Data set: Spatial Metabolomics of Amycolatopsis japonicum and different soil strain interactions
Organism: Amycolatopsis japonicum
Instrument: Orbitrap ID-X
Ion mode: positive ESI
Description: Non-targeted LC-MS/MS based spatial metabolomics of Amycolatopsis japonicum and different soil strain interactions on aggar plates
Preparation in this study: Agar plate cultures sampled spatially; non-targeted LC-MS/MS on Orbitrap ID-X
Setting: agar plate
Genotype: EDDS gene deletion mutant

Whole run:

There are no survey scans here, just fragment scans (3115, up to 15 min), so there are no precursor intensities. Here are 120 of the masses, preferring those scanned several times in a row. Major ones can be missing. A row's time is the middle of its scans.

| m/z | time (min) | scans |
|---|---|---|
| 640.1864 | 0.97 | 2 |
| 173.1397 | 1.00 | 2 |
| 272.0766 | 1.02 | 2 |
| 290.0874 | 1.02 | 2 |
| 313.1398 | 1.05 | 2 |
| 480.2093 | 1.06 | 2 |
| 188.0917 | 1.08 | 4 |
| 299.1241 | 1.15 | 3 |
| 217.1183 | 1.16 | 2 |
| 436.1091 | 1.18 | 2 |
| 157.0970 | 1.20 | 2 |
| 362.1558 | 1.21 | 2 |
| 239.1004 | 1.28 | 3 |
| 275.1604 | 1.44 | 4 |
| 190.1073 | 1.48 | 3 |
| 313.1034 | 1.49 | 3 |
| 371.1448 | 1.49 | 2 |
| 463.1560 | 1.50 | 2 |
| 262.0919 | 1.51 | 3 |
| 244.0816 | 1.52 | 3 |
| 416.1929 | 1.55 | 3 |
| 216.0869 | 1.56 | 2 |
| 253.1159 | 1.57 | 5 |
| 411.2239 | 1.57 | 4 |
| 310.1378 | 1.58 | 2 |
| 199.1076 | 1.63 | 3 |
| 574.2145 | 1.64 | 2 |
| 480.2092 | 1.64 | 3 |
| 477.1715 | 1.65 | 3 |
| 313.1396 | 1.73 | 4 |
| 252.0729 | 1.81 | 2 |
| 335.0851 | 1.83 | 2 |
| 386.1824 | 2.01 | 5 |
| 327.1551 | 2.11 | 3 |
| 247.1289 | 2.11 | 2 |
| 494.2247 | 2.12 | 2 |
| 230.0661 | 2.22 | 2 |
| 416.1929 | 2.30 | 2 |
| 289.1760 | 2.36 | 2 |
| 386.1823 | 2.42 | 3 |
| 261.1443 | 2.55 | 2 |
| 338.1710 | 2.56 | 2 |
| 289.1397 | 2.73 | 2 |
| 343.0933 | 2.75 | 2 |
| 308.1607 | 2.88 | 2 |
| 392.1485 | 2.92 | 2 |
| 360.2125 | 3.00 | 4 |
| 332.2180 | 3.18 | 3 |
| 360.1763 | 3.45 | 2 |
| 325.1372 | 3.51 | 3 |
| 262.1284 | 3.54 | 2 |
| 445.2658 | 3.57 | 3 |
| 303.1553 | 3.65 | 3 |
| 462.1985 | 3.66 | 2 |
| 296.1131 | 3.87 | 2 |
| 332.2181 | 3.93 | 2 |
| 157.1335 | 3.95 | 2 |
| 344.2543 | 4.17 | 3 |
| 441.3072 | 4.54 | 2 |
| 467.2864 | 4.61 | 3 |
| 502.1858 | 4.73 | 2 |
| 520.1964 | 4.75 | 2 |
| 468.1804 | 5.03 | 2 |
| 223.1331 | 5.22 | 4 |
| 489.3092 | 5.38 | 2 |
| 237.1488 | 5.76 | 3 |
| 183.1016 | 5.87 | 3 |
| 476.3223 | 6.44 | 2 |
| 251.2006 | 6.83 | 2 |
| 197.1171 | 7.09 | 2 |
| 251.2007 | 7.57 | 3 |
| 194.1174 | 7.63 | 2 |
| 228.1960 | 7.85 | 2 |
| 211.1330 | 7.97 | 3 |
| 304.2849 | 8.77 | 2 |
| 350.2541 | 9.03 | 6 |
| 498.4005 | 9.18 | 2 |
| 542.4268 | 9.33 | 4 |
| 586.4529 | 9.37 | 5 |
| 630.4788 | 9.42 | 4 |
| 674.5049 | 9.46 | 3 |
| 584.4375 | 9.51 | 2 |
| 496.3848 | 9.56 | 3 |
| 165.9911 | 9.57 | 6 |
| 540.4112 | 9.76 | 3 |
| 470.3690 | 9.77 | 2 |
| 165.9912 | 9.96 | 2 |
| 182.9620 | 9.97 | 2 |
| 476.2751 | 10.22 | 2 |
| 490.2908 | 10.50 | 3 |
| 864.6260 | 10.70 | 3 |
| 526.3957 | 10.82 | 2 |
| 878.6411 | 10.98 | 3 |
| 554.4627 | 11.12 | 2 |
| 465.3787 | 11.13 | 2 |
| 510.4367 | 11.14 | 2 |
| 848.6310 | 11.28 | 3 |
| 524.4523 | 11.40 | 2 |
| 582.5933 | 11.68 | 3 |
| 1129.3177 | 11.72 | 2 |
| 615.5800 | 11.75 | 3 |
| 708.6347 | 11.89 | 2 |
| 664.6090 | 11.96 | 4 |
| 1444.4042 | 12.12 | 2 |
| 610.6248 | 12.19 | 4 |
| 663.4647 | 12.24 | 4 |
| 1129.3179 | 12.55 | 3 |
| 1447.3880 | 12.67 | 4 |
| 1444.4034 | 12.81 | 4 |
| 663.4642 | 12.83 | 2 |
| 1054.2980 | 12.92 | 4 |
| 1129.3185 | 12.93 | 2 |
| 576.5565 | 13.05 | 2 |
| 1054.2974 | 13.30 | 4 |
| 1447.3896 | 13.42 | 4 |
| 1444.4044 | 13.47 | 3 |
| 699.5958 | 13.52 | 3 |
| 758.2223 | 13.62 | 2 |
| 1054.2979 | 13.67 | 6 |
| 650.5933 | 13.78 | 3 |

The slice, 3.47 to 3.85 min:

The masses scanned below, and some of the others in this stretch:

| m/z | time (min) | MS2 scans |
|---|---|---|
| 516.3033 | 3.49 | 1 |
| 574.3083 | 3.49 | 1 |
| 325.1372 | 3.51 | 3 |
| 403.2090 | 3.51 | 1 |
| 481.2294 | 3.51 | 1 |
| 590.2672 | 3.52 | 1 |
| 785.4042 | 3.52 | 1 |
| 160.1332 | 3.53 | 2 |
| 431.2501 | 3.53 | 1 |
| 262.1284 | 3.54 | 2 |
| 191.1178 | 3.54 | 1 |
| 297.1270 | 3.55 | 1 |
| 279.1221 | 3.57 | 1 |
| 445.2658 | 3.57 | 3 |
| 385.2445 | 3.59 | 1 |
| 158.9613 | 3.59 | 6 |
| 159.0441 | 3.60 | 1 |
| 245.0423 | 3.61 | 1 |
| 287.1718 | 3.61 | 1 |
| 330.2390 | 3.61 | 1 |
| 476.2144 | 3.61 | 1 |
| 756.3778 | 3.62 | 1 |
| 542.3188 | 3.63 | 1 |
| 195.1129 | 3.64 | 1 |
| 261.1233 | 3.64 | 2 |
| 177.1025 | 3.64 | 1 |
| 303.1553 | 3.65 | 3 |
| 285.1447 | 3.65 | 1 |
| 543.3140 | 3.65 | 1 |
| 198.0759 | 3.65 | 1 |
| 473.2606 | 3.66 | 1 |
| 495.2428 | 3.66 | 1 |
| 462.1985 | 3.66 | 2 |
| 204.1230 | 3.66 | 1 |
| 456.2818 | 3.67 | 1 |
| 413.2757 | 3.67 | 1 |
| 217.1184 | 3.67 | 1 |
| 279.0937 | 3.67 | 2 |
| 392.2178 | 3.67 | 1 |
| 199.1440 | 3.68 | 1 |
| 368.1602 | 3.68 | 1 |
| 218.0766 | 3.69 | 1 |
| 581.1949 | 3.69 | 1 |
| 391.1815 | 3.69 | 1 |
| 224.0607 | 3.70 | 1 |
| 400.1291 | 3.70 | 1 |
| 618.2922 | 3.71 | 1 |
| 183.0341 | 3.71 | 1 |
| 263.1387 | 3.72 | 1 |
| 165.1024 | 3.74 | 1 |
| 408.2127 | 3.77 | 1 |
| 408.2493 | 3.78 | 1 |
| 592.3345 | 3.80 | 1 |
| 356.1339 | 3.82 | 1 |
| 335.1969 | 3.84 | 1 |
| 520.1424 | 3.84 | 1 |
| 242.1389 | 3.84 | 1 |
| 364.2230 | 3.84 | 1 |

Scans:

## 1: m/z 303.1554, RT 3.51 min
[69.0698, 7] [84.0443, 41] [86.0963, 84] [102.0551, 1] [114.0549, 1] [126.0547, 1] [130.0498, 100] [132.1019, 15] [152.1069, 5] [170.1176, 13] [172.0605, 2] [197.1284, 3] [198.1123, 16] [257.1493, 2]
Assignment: C13H23N2O6+; most likely C13H22N2O6 as [M+H]+. No structure assigned. Likely class: Carboxylic acids and derivatives.
Structure candidates for C13H22N2O6 [M+H]+, most likely first:
CC(=O)NC(CCC(=O)NC(CC(C)C)C(=O)O)C(=O)O (in silico) (19%)
not listed (81%)
Peak formulas, by exact mass:
198.1123 = C10H16NO3+
170.1176 = C9H16NO2+
152.1069 = C9H14NO+
132.1019 = C6H14NO2+
130.0498 = C5H8NO3+
86.0963 = C5H12N+
84.0443 = C4H6NO+
69.0698 = C5H9+

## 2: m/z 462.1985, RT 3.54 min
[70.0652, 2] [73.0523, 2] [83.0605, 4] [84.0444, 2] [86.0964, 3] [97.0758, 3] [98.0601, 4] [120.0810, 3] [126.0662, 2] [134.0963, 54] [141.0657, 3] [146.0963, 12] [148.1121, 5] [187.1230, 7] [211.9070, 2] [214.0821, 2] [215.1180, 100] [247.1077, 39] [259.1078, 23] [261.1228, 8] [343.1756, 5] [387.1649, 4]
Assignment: Small ions: 146.0963 C10H12N+, 134.0963 C9H12N+. Formula: undetermined. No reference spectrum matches.

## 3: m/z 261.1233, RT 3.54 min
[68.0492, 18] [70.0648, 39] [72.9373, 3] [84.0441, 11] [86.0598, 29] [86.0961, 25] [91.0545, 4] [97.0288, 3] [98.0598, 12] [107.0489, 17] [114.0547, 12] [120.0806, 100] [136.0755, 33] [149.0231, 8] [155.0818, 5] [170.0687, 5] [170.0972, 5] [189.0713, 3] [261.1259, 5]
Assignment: Composition C14H17N2O3+; not identified further.
Peak formulas, by exact mass:
261.1259 = C14H17N2O3+ (precursor)
155.0818 = C7H11N2O2+
149.0231 = C8H5O3+
136.0755 = C8H10NO+
120.0806 = C8H10N+
114.0547 = C5H8NO2+
107.0489 = C7H7O+
98.0598 = C5H8NO+
91.0545 = C7H7+
86.0961 = C5H12N+
86.0598 = C4H8NO+
84.0441 = C4H6NO+
70.0648 = C4H8N+
68.0492 = C4H6N+

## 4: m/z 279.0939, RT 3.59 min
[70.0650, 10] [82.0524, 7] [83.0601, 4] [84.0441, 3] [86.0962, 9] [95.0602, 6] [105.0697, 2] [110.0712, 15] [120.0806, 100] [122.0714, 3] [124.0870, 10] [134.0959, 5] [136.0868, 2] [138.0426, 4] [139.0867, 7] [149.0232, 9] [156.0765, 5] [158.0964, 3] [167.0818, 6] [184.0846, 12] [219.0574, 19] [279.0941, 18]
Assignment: Small ions: 167.0818 C8H11N2O2+, 139.0867 C7H11N2O+, 120.0806 C8H10N+, 95.0602 C5H7N2+, 86.0962 C5H12N+, 70.0650 C4H8N+. Possible markers: 120.0806 (phenylalanine immonium). Candidate ion formulas, none certain: C8H15N4O7+, score 0.15. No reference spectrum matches.

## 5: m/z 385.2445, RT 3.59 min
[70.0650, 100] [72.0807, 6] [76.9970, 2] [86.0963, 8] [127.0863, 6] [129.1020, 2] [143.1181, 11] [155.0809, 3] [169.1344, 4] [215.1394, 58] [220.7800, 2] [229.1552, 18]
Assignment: C18H33N4O5+; most likely C18H32N4O5 as [M+H]+. No structure assigned. Likely class: Polypeptides.
Structure candidates for C18H32N4O5 [M+H]+, most likely first:
CC(C)CC(NC(=O)C1CCCN1C(=O)CNC(=O)C(N)C(C)C)C(=O)O (in silico) (4%)
CCC(C)C(NC(=O)C1CCCN1C(=O)CNC(=O)C(N)C(C)C)C(=O)O (in silico) (4%)
CCC(C)C(NC(=O)C1CCCN1C(=O)C(NC(=O)CN)C(C)C)C(=O)O (in silico) (3%)
not listed (89%)
Peak formulas, by exact mass:
229.1552 = C11H21N2O3+
215.1394 = C10H19N2O3+
143.1181 = C7H15N2O+
127.0863 = C6H11N2O+
86.0963 = C5H12N+
72.0807 = C4H10N+
70.0650 = C4H8N+

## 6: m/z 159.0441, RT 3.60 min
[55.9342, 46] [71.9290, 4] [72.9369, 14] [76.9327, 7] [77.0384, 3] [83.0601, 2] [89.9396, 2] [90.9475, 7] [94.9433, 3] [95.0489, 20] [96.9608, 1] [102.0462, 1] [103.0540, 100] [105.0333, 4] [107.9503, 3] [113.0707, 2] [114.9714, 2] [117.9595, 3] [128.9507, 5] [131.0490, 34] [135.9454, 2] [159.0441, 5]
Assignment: C10H7O2+; most likely C10H6O2 as [M+H]+. No structure assigned.
Structure candidates for C10H6O2 [M+H]+, most likely first:
1,2-Naphthoquinone, O=C1C=Cc2ccccc2C1=O (21%)
1,4-Naphthoquinone, O=C1C=CC(=O)c2ccccc21 (18%)
azulene-1,8-dione, O=C1C=Cc2ccccc(=O)c21 (8%)
azulene-1,7-dione, O=C1C=Cc2cccc(=O)cc21 (6%)
azulene-1,5-dione, O=C1C=Cc2cc(=O)cccc21 (5%)
not listed (42%)
Peak formulas, by exact mass:
159.0441 = C10H7O2+ (precursor)
131.0490 = C9H7O+ (loss of CO)
103.0540 = C8H7+ (loss of C2O2)

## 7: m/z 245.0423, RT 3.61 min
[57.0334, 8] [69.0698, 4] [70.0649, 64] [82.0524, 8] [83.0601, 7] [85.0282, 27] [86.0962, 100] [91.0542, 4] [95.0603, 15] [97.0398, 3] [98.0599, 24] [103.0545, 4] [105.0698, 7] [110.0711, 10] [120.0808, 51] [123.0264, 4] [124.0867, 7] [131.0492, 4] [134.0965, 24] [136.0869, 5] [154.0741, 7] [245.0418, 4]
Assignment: Small ions: 124.0867 C6H10N3+, 110.0711 C5H8N3+, 105.0698 C8H9+, 98.0599 C5H8NO+, 95.0603 C5H7N2+, 85.0282 C4H5O2+, 83.0601 C4H7N2+, 70.0649 C4H8N+, 57.0334 C3H5O+. Possible markers: 70.0649 (proline immonium). Formula: undetermined. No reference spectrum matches.

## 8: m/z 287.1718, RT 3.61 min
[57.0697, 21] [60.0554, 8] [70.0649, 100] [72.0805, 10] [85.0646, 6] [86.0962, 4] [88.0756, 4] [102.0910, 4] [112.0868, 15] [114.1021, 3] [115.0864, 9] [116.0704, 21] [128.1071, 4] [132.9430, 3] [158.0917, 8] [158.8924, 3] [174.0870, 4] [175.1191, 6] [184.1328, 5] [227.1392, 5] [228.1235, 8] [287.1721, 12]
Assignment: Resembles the [M+H]+ spectrum of Arg-C5:0 (CCCCC(=O)NC(CCCNC(=N)N)C(=O)O, m/z 259.1765); the precursor differs by +CO. So [M+H]+ of C12H22N4O4. The formula is firmer than the structure.
Peak formulas, by exact mass:
287.1721 = C12H23N4O4+ (precursor)
228.1235 = C11H18NO4+ (loss of CH5N3)
227.1392 = C11H19N2O3+ (loss of CH4N2O)
184.1328 = C10H18NO2+
175.1191 = C6H15N4O2+
158.0917 = C6H12N3O2+
116.0704 = C5H10NO2+
115.0864 = C5H11N2O+
114.1021 = C5H12N3+
112.0868 = C5H10N3+
102.0910 = C5H12NO+
88.0756 = C4H10NO+
85.0646 = C5H9O+
72.0805 = C4H10N+
70.0649 = C4H8N+
57.0697 = C4H9+

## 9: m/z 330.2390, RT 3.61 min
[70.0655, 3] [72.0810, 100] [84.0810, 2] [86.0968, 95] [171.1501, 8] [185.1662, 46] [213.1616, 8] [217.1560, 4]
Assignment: C16H32N3O4+; most likely C16H31N3O4 as [M+H]+. No structure assigned.
Structure candidates for C16H31N3O4 [M+H]+, most likely first:
Leu-Val-Val, CC(C)CC(N)C(=O)NC(C(=O)NC(C(=O)O)C(C)C)C(C)C (11%)
Ile-Val-Val, CCC(C)C(N)C(=O)NC(C(=O)NC(C(=O)O)C(C)C)C(C)C (5%)
Val-Ile-Val, CCC(C)C(NC(=O)C(N)C(C)C)C(=O)NC(C(=O)O)C(C)C (5%)
Val-Leu-Val, CC(C)CC(NC(=O)C(N)C(C)C)C(=O)NC(C(=O)O)C(C)C (3%)
not listed (76%)
Peak formulas, by exact mass:
86.0968 = C5H12N+
72.0810 = C4H10N+

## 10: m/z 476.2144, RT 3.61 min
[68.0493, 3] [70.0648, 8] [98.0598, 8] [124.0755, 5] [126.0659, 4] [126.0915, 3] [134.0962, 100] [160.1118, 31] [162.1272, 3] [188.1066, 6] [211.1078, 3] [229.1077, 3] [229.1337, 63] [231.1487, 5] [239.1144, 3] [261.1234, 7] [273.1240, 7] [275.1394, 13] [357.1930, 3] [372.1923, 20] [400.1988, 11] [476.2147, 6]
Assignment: Small ions: 160.1118 C11H14N+, 134.0962 C9H12N+, 98.0598 C5H8NO+, 70.0648 C4H8N+. Formula: undetermined. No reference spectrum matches.

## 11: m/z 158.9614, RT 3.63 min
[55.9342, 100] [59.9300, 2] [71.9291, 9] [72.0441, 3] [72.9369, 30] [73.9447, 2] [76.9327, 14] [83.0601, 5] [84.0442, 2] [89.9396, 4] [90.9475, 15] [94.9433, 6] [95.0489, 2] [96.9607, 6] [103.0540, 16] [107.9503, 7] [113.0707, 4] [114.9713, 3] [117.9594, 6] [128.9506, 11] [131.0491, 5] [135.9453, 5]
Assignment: Likely salt cluster ion.

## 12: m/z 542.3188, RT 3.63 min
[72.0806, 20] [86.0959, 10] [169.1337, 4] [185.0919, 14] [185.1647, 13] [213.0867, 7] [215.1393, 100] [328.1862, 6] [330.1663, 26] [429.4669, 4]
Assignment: C25H44N5O8+; most likely C25H43N5O8 as [M+H]+. No structure assigned.
Structure candidates for C25H43N5O8 [M+H]+, most likely first:
CCC(C)C(NC(=O)C(N)C(C)C)C(=O)NC(CC(=O)O)C(=O)N1CCCC1C(=O)NC(C(=O)O)C(C)C (in silico) (6%)
CC(C)CC(NC(=O)C(N)C(C)C)C(=O)NC(CC(=O)O)C(=O)N1CCCC1C(=O)NC(C(=O)O)C(C)C (in silico) (4%)
not listed (90%)
Peak formulas, by exact mass:
330.1663 = C14H24N3O6+
328.1862 = C15H26N3O5+
215.1393 = C10H19N2O3+
213.0867 = C9H13N2O4+
185.1647 = C10H21N2O+
185.0919 = C8H13N2O3+
169.1337 = C9H17N2O+
86.0959 = C5H12N+
72.0806 = C4H10N+

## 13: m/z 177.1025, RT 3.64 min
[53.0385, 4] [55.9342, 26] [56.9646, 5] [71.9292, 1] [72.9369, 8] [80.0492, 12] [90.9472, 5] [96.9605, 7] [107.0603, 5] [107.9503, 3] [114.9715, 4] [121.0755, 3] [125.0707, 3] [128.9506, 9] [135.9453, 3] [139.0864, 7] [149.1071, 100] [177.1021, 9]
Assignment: Best ion formula, uncertain: C10H13N2O+.
Peak formulas, by exact mass:
177.1021 = C10H13N2O+ (precursor)
149.1071 = C9H13N2+ (loss of CO)
139.0864 = C7H11N2O+ (loss of C3H2)
107.0603 = C6H7N2+ (loss of C4H6O)
80.0492 = C5H6N+ (loss of C5H7NO)

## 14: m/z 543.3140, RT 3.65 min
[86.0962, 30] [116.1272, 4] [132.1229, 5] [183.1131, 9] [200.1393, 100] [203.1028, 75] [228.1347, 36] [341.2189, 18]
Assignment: C24H43N6O8+; most likely C24H42N6O8 as [M+H]+. No structure assigned.
Peak formulas, by exact mass:
228.1347 = C10H18N3O3+
200.1393 = C9H18N3O2+
183.1131 = C9H15N2O2+
86.0962 = C5H12N+

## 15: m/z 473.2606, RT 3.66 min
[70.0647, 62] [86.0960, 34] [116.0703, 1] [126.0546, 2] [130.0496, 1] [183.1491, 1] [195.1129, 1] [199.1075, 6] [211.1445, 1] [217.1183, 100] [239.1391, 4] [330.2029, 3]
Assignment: Composition C21H37N4O8+; not identified further.
Peak formulas, by exact mass:
217.1183 = C9H17N2O4+
199.1075 = C9H15N2O3+
86.0960 = C5H12N+
70.0647 = C4H8N+

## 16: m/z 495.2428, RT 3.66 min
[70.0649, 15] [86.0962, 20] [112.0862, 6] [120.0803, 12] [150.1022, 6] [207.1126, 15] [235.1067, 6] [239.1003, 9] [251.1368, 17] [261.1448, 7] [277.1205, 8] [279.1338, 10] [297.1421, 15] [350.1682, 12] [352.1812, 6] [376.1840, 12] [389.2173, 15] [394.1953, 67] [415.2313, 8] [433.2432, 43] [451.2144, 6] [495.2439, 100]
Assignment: C21H36N4NaO8+; most likely C21H36N4O8 as [M+Na]+. No structure assigned. This ion alone may not settle the call.
Peak formulas, by exact mass:
495.2439 = C21H36N4NaO8+ (precursor)
451.2144 = C19H32N4NaO7+ (loss of C2H4O)
376.1840 = C17H27N3NaO5+
350.1682 = C15H25N3NaO5+
297.1421 = C12H22N2NaO5+
279.1338 = C14H19N2O4+
251.1368 = C11H20N2NaO3+
239.1003 = C9H16N2NaO4+
235.1067 = C12H15N2O3+
207.1126 = C11H15N2O2+
150.1022 = C8H12N3+
120.0803 = C8H10N+
112.0862 = C5H10N3+
86.0962 = C5H12N+
70.0649 = C4H8N+

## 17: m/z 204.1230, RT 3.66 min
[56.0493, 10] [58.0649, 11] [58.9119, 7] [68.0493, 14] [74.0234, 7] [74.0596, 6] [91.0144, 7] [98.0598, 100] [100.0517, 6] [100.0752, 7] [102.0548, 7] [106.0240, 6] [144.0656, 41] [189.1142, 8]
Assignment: Composition C9H18NO4+; not identified further.
Peak formulas, by exact mass:
144.0656 = C6H10NO3+ (loss of C3H8O)
102.0548 = C4H8NO2+
100.0752 = C5H10NO+
98.0598 = C5H8NO+
74.0596 = C3H8NO+
74.0234 = C2H4NO2+
68.0493 = C4H6N+
58.0649 = C3H8N+
56.0493 = C3H6N+

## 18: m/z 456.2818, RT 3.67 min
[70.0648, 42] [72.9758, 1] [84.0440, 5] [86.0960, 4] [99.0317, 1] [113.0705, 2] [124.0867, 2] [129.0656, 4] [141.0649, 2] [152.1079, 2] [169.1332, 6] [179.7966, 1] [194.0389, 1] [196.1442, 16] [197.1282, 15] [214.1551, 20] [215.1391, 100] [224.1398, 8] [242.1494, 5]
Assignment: Composition C21H38N5O6+; not identified further.
Peak formulas, by exact mass:
242.1494 = C11H20N3O3+
224.1398 = C11H18N3O2+
215.1391 = C10H19N2O3+
214.1551 = C10H20N3O2+
197.1282 = C10H17N2O2+
196.1442 = C10H18N3O+
169.1332 = C9H17N2O+
129.0656 = C5H9N2O2+
86.0960 = C5H12N+
84.0440 = C4H6NO+
70.0648 = C4H8N+

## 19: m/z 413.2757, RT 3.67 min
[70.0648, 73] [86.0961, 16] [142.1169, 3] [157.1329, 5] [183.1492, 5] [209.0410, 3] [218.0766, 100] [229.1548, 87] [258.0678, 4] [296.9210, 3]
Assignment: C20H37N4O5+; most likely C20H36N4O5 as [M+H]+. No structure assigned.
Peak formulas, by exact mass:
229.1548 = C11H21N2O3+
218.0766 = C7H12N3O5+
183.1492 = C10H19N2O+
157.1329 = C8H17N2O+
86.0961 = C5H12N+
70.0648 = C4H8N+

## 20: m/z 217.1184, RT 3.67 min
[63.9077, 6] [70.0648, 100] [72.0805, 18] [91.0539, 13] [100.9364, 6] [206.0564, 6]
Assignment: C9H17N2O4+; most likely C9H16N2O4 as [M+H]+. No structure assigned.
Structure candidates for C9H16N2O4 [M+H]+, most likely first:
2,5-Bis(acetylamino)pentanoic acid, CC(=O)NCCCC(NC(C)=O)C(=O)O (34%)
prolylthreonine, CC(O)C(NC(=O)C1CCCN1)C(=O)O (4%)
not listed (62%)
Peak formulas, by exact mass:
91.0539 = C7H7+
72.0805 = C4H10N+
70.0648 = C4H8N+

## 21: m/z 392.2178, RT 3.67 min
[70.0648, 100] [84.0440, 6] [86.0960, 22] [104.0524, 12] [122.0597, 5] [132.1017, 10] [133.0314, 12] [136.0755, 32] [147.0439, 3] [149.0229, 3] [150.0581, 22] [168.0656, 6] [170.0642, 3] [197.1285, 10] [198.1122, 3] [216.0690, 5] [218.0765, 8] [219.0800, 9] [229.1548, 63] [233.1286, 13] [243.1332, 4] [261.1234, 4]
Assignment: Tentatively Tyr-Pro-Ile, CCC(C)C(NC(=O)C1CCCN1C(=O)C(N)Cc1ccc(O)cc1)C(=O)O or a related isomer (C20H29N3O5, [M+H]+).
Structure candidates for C20H29N3O5 [M+H]+, most likely first:
Tyr-Pro-Ile, CCC(C)C(NC(=O)C1CCCN1C(=O)C(N)Cc1ccc(O)cc1)C(=O)O (18%)
Tyr-Pro-Leu, CC(C)CC(NC(=O)C1CCCN1C(=O)C(N)Cc1ccc(O)cc1)C(=O)O (18%)
not listed (64%)
Peak formulas, by exact mass:
261.1234 = C14H17N2O3+
233.1286 = C13H17N2O2+
229.1548 = C11H21N2O3+
218.0765 = C7H12N3O5+
197.1285 = C10H17N2O2+
168.0656 = C8H10NO3+
136.0755 = C8H10NO+
132.1017 = C6H14NO2+
122.0597 = C7H8NO+
86.0960 = C5H12N+
84.0440 = C4H6NO+
70.0648 = C4H8N+

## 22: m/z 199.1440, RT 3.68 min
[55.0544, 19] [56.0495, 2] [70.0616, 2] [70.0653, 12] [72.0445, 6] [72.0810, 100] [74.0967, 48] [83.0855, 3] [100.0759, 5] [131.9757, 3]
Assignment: Composition C10H19N2O2+; not identified further.
Structure candidates, most likely first:
3,6-Diisopropylpiperazine-2,5-dione, CC(C)C1NC(=O)C(C(C)C)NC1=O as [M+H]+ (18%)
3-propan-2-yl-6-propylpiperazine-2,5-dione, CCCC1NC(=O)C(C(C)C)NC1=O as [M+H]+ (4%)
Valylvaline, CC(C)C(N)C(=O)NC(C(=O)O)C(C)C as [M+H-H2O]+ (4%)
not listed (74%)
Peak formulas, by exact mass:
100.0759 = C5H10NO+ (loss of C5H9NO)
74.0967 = C4H12N+
72.0810 = C4H10N+
72.0445 = C3H6NO+
70.0653 = C4H8N+
55.0544 = C4H7+

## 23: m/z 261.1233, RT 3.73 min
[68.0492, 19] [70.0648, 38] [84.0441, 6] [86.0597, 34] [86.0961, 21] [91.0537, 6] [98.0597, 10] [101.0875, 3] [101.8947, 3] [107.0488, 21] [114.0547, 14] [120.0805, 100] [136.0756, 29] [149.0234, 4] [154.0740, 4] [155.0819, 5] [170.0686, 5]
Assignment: Composition C14H17N2O3+; not identified further.
Peak formulas, by exact mass:
155.0819 = C7H11N2O2+
136.0756 = C8H10NO+
120.0805 = C8H10N+
114.0547 = C5H8NO2+
107.0488 = C7H7O+
98.0597 = C5H8NO+
91.0537 = C7H7+
86.0961 = C5H12N+
86.0597 = C4H8NO+
84.0441 = C4H6NO+
70.0648 = C4H8N+
68.0492 = C4H6N+

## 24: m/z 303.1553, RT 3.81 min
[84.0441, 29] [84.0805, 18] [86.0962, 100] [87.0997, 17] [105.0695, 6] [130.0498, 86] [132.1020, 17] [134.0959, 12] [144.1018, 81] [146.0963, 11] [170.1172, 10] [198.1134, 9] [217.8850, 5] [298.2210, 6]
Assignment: C13H23N2O6+; most likely C13H22N2O6 as [M+H]+. No structure assigned. Likely class: Carboxylic acids and derivatives.
Structure candidates for C13H22N2O6 [M+H]+, most likely first:
CC(=O)NC(CCC(=O)NC(CC(C)C)C(=O)O)C(=O)O (in silico) (9%)
CCC(C)C(NC(=O)CCC(NC(C)=O)C(=O)O)C(=O)O (in silico) (3%)
not listed (88%)
Peak formulas, by exact mass:
170.1172 = C9H16NO2+
146.0963 = C10H12N+
144.1018 = C7H14NO2+
134.0959 = C9H12N+
132.1020 = C6H14NO2+
130.0498 = C5H8NO3+
105.0695 = C8H9+
86.0962 = C5H12N+
84.0805 = C5H10N+
84.0441 = C4H6NO+

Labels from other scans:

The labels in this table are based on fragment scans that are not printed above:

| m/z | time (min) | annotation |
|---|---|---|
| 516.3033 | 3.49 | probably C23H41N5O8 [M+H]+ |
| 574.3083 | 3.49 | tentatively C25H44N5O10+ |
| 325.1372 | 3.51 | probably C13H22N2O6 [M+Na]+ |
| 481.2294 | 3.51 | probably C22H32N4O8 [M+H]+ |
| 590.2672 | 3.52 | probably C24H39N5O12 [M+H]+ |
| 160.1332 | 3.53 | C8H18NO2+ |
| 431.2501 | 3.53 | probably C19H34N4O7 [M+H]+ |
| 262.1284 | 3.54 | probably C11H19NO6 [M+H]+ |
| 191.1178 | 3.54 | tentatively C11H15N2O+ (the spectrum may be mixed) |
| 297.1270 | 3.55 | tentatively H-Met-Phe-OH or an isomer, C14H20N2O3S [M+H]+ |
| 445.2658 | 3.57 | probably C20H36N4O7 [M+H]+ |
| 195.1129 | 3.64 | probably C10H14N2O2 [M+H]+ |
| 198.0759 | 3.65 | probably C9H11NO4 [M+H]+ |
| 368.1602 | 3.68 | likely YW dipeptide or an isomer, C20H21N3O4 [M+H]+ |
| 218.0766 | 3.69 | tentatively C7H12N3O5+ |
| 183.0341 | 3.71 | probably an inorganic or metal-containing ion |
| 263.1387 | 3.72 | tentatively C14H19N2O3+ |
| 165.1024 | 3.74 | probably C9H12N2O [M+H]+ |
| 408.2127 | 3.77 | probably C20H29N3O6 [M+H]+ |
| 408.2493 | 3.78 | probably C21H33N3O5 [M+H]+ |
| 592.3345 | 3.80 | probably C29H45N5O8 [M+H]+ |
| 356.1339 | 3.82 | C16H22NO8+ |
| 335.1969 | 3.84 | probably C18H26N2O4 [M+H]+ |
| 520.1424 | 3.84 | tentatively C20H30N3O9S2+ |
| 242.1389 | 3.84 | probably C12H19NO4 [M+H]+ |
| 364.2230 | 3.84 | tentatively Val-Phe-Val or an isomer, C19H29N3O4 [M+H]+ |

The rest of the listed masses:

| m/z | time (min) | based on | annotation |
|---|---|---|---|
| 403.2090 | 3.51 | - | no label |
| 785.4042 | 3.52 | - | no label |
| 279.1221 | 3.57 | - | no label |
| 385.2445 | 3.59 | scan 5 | probably C18H32N4O5 [M+H]+ |
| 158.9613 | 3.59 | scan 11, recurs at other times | probably a salt cluster ion (perhaps background, or a peak's tail) |
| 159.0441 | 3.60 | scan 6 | probably C10H6O2 [M+H]+ |
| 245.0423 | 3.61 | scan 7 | no label |
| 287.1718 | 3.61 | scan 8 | probably C12H22N4O4 [M+H]+ |
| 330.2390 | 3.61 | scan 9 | probably C16H31N3O4 [M+H]+ |
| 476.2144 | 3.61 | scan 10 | no label |
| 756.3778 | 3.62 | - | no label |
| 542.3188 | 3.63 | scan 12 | probably C25H43N5O8 [M+H]+ |
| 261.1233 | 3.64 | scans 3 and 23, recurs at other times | C14H17N2O3+ (perhaps background, or a peak's tail) |
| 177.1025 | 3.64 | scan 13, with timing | probably [M+H-H2O]+ of the molecule that gives 195.1129 (C10H14N2O2) |
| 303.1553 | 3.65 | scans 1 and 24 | probably C13H22N2O6 [M+H]+ |
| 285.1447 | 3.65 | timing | probably [M+H-H2O]+ of the molecule that gives 303.1553 (C13H22N2O6) |
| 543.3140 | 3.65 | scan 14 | probably C24H42N6O8 [M+H]+ |
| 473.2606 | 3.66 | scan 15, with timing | probably [M+H]+ of the molecule that gives 495.2428 (C21H36N4O8) |
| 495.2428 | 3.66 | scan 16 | probably C21H36N4O8 [M+Na]+ |
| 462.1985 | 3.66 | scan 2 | no label |
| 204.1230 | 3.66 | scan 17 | C9H18NO4+ |
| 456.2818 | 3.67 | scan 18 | C21H38N5O6+ |
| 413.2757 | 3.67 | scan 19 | probably C20H36N4O5 [M+H]+ |
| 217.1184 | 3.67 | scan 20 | probably C9H16N2O4 [M+H]+ |
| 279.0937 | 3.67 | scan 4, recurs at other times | no label (perhaps background, or a peak's tail) |
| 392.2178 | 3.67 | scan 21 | tentatively Tyr-Pro-Ile or an isomer, C20H29N3O5 [M+H]+ |
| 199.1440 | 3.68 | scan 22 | C10H19N2O2+ |
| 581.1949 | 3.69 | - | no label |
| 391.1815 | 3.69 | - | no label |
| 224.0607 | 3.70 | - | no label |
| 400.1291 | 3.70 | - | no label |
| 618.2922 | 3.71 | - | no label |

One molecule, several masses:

- At 3.64 min, 2 masses probably come from one molecule, C10H14N2O2: 195.1129 [M+H]+ and 177.1025 [M+H-H2O]+.
- At 3.65 min, 2 masses probably come from one molecule, C13H22N2O6: 303.1553 [M+H]+ and 285.1447 [M+H-H2O]+.
- At 3.66 min, 2 masses probably come from one molecule, C21H36N4O8: 495.2428 [M+Na]+ and 473.2606 [M+H]+.